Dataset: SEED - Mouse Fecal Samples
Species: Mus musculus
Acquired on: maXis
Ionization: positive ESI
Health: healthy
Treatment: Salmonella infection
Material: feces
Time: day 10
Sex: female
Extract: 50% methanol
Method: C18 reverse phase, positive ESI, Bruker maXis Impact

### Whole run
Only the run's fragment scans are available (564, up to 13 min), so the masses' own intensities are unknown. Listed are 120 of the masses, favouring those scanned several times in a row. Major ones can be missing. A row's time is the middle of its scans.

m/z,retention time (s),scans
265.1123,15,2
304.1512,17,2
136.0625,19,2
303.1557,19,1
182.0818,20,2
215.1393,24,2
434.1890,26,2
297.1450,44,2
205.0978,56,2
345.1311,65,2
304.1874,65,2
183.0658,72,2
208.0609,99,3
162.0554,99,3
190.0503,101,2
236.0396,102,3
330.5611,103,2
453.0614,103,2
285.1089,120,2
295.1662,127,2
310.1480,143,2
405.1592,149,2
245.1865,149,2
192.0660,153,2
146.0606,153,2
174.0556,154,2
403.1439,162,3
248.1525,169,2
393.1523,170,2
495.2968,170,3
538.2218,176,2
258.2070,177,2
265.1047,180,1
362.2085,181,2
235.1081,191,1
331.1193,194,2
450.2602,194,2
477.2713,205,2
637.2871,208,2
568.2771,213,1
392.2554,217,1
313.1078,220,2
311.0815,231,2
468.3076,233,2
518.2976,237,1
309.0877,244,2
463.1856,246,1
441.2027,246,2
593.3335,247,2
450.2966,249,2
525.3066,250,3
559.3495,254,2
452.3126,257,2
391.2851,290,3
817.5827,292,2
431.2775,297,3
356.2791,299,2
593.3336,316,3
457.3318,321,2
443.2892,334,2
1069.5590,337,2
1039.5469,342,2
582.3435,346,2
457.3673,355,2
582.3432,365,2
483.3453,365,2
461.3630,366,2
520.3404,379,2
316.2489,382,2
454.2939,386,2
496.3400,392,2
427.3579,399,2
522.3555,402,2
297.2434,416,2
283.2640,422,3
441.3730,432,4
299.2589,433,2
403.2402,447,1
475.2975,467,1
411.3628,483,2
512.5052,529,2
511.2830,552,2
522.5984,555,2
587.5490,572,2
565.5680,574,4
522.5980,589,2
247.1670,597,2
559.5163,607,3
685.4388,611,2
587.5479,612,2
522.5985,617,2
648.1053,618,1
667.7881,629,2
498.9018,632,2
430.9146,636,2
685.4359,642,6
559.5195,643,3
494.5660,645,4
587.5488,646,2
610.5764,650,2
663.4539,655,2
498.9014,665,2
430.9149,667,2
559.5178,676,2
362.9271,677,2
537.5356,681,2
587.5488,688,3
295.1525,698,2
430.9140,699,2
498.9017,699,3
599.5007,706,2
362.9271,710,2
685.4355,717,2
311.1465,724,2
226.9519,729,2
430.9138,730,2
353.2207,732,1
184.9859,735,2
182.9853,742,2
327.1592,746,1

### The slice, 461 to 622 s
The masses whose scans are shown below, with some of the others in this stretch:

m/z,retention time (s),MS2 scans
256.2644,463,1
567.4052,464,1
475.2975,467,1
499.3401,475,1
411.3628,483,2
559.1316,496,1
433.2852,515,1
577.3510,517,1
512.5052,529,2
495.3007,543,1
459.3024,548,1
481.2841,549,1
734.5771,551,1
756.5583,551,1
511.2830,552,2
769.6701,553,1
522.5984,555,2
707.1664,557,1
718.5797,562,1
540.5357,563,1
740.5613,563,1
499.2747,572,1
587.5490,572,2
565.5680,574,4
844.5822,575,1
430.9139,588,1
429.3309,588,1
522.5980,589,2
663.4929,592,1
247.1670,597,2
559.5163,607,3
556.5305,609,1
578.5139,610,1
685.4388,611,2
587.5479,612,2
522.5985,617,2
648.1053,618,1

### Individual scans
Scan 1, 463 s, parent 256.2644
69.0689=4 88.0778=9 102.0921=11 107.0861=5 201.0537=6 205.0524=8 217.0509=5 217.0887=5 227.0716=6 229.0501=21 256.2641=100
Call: Best ion formula, uncertain: C16H34NO+.

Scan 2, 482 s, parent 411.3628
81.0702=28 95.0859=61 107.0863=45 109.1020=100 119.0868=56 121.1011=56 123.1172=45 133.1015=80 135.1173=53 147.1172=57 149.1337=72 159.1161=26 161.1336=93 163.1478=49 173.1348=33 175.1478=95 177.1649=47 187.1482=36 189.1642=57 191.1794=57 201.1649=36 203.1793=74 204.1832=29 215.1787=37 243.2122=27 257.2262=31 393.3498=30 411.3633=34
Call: Likely formula C29H46O ([M+H]+, ion C29H47O+). Likely class: Prenol lipids.
Fragment ions:
  411.3633 C29H47O+ precursor
  257.2262 C19H29+
  243.2122 C18H27+
  203.1793 C15H23+
  201.1649 C15H21+
  191.1794 C14H23+
  189.1642 C14H21+
  187.1482 C14H19+
  177.1649 C13H21+
  161.1336 C12H17+
  149.1337 C11H17+
  147.1172 C11H15+
  135.1173 C10H15+
  133.1015 C10H13+
  123.1172 C9H15+
  121.1011 C9H13+
  119.0868 C9H11+
  109.1020 C8H13+
  107.0863 C8H11+
  95.0859 C7H11+
  81.0702 C6H9+
Ranked candidates for C29H46O [M+H]+:
  CC1(C)CCC2CCC3(C)C(=CCC4C5(C)CCC(=O)C(C)(C)C5CCC43C)C2C1 (0.29)
  CC1CCC2(C)CCC3(C)C(=CCC4C5(C)CCC(=O)C(C)C5CCC43C)C2C1C (0.03)
  other (0.68)

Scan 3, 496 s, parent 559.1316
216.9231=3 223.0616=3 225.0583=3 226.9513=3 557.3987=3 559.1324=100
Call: Likely siloxane background ion. This scan alone may not settle the call.

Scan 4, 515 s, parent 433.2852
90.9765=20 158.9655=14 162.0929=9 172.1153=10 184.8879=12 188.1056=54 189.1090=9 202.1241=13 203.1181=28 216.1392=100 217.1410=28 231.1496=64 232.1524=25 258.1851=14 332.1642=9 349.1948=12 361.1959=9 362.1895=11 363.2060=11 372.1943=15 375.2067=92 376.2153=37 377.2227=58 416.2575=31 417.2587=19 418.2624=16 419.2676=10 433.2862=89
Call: [M+H]+ of C28H36N2O2, probably CCOc1ccc2c(c1)C(C)=CC(C)(C)N2c1cc(OCC)cc2c1NC(C)(C)C=C2C. Likely class: Quinolines and derivatives.
Fragment ions:
  433.2862 C28H37N2O2+ precursor
  418.2624 C27H34N2O2+•
  377.2227 C24H29N2O2+
  376.2153 C24H28N2O2+•
  375.2067 C24H27N2O2+
  332.1642 C22H22NO2+
  258.1851 C17H24NO+
  231.1496 C14H19N2O+
  216.1392 C14H18NO+
  203.1181 C12H15N2O+
  202.1241 C13H16NO+
  162.0929 C10H12NO+
Ranked candidates for C28H36N2O2 [M+H]+:
  CCOc1ccc2c(c1)C(C)=CC(C)(C)N2c1cc(OCC)cc2c1NC(C)(C)C=C2C (0.71)
  other (0.29)

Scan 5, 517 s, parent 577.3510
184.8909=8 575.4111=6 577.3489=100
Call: Composition C34H50NaO6+; not identified further. Another ion of the same compound would help confirm this.

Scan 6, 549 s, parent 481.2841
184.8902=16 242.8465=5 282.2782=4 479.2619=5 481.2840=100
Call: Composition C28H43NaO3P+; not identified further. Another ion of the same compound would help confirm this.

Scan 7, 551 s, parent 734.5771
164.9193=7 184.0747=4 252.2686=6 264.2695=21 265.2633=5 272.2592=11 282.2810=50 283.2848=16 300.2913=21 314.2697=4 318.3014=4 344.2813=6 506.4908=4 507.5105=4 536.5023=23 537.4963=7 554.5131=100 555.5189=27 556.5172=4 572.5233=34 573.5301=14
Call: Composition C40H80NO10+; not identified further. This scan alone may not settle the call.

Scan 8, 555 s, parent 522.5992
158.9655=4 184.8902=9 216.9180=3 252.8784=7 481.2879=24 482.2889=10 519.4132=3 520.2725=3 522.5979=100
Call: Composition C36H76N+; not identified further. This scan alone may not settle the call.

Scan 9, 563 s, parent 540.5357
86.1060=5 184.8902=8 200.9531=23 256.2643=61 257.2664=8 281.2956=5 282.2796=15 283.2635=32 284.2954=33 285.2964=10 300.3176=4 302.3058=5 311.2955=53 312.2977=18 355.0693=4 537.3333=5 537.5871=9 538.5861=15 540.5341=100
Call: Composition C34H70NO3+; not identified further. This scan alone may not settle the call.
Fragment ions:
  540.5341 C34H70NO3+ precursor
  311.2955 C20H39O2+
  302.3058 C18H40NO2+
  284.2954 C18H38NO+
  283.2635 C18H35O2+
  282.2796 C18H36NO+
  256.2643 C16H34NO+

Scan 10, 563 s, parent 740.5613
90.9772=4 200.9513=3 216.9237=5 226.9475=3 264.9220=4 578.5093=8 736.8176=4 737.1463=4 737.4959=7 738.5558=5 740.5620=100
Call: Tentatively the lipid PC 34:2 (C42H80NO8P, [M+H-H2O]+).

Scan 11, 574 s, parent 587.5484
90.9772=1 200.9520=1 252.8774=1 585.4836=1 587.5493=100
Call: Composition C36H72N2NaO2+; not identified further. Another ion of the same compound would help confirm this.

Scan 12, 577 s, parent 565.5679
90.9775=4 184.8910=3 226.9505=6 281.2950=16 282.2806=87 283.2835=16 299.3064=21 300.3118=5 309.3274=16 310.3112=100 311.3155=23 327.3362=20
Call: [M+H]+ of C36H72N2O2; probably N-[2-(hexadecanoylamino)ethyl]octadecanamide, CCCCCCCCCCCCCCCCCC(=O)NCCNC(=O)CCCCCCCCCCCCCCC or a near isomer. Likely class: Fatty Acyls.
Fragment ions:
  310.3112 C20H40NO+
  309.3274 C20H41N2+
  299.3064 C18H39N2O+
  282.2806 C18H36NO+
  281.2950 C18H37N2+

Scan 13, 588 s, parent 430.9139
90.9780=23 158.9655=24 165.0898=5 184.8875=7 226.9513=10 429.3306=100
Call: Likely salt cluster ion.

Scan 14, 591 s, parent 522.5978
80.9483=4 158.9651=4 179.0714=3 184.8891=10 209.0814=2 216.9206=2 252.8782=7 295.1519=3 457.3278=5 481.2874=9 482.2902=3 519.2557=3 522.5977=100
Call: Likely inorganic or metal-containing ion.

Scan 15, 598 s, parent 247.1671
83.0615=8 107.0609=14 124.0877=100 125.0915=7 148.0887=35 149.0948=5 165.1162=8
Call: Best ion formula, uncertain: C12H19N6+.
Fragment ions:
  124.0877 C6H10N3+
  107.0609 C6H7N2+
  83.0615 C4H7N2+

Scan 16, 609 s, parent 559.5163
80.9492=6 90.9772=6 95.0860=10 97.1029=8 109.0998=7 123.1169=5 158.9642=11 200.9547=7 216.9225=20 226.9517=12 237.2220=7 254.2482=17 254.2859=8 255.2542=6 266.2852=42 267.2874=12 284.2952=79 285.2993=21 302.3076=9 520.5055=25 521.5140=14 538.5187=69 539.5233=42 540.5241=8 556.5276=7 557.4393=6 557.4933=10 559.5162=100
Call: Likely inorganic or metal-containing ion. This scan alone may not settle the call.

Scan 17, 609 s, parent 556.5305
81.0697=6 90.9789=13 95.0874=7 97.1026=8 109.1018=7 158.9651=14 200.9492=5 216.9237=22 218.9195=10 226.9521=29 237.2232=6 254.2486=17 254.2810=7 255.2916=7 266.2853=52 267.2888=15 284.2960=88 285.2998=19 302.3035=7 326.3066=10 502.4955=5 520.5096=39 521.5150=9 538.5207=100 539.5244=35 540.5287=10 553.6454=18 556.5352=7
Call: Tentatively the lipid Cer 34:0;O3 (C34H69NO4, [M+H]+). This scan alone may not settle the call.
Fragment ions:
  556.5352 C34H70NO4+ precursor
  538.5207 C34H68NO3+
  520.5096 C34H66NO2+
  326.3066 C20H40NO2+
  284.2960 C18H38NO+
  266.2853 C18H36N+
  254.2486 C16H32NO+
  237.2232 C16H29O+
  109.1018 C8H13+
  81.0697 C6H9+

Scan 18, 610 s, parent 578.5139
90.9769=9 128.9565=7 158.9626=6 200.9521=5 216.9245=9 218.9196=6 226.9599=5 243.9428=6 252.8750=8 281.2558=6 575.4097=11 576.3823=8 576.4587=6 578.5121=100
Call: Elutes with scan 17, and together they fit one molecule, C34H69NO4, as [M+H]+ there and [M+Na]+ here. Going by this scan only: Likely inorganic or metal-containing ion.

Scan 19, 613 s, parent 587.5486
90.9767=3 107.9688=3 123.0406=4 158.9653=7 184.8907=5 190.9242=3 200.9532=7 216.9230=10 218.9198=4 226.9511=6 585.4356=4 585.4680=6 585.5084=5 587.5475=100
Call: Likely inorganic or metal-containing ion.

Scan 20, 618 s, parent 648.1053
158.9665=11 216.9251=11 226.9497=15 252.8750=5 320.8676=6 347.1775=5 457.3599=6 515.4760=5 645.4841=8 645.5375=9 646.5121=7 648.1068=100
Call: Likely inorganic or metal-containing ion.

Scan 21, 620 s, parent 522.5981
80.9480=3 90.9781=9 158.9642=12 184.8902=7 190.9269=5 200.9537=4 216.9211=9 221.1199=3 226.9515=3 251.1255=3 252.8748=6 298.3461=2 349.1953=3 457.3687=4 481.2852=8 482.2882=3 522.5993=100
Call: Likely inorganic or metal-containing ion.

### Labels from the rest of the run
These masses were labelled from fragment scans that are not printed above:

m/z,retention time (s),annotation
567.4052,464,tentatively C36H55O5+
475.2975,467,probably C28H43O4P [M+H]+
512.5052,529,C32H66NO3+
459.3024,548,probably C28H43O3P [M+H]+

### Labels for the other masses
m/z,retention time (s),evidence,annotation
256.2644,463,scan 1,tentatively C16H34NO+
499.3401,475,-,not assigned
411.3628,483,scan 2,probably C29H46O [M+H]+
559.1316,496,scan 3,probably a siloxane background ion
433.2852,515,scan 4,"likely CCOc1ccc2c(c1)C(C)=CC(C)(C)N2c1cc(OCC)cc2c1NC(C)(C)C=C2C, C28H36N2O2 [M+H]+, usually a lab contaminant"
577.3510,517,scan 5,probably C34H50NaO6+
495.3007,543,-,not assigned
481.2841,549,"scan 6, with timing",probably [M+Na]+ of the molecule that gives 459.3024 (C28H43O3P)
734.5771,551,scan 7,probably C40H80NO10+
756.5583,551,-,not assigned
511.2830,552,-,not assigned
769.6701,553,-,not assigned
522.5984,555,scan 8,probably C36H76N+
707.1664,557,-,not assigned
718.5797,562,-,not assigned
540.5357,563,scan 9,probably C34H70NO3+
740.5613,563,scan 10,"tentatively PC 34:2, C42H80NO8P [M+H-H2O]+"
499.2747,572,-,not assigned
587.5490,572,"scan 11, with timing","probably [M+Na]+ of the molecule that gives 565.5680 (likely N-[2-(hexadecanoylamino)ethyl]octadecanamide or an isomer), usually a lab contaminant"
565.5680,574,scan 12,"likely N-[2-(hexadecanoylamino)ethyl]octadecanamide or an isomer, C36H72N2O2 [M+H]+, usually a lab contaminant"
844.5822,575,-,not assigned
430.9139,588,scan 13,probably a salt cluster ion
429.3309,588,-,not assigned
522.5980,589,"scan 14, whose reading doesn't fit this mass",not assigned
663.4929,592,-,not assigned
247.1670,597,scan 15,tentatively C12H19N6+
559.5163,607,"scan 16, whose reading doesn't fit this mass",not assigned
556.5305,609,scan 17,"tentatively Cer 34:0;O3, C34H69NO4 [M+H]+"
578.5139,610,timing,probably [M+Na]+ of the molecule that gives 556.5305 (tentatively Cer 34:0;O3)
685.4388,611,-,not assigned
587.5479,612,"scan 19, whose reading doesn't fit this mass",not assigned
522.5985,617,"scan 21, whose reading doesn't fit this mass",not assigned
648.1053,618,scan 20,probably an inorganic or metal-containing ion

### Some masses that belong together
- At 548 s, 2 masses probably come from one molecule, C28H43O3P: 459.3024 [M+H]+ and 481.2841 [M+Na]+.
- At 574 s, 2 masses probably come from one molecule, likely N-[2-(hexadecanoylamino)ethyl]octadecanamide or an isomer (C36H72N2O2), usually a lab contaminant: 565.5680 [M+H]+ and 587.5490 [M+Na]+.
- At 609 s, 2 masses probably come from one molecule, tentatively Cer 34:0;O3 (C34H69NO4): 556.5305 [M+H]+ and 578.5139 [M+Na]+.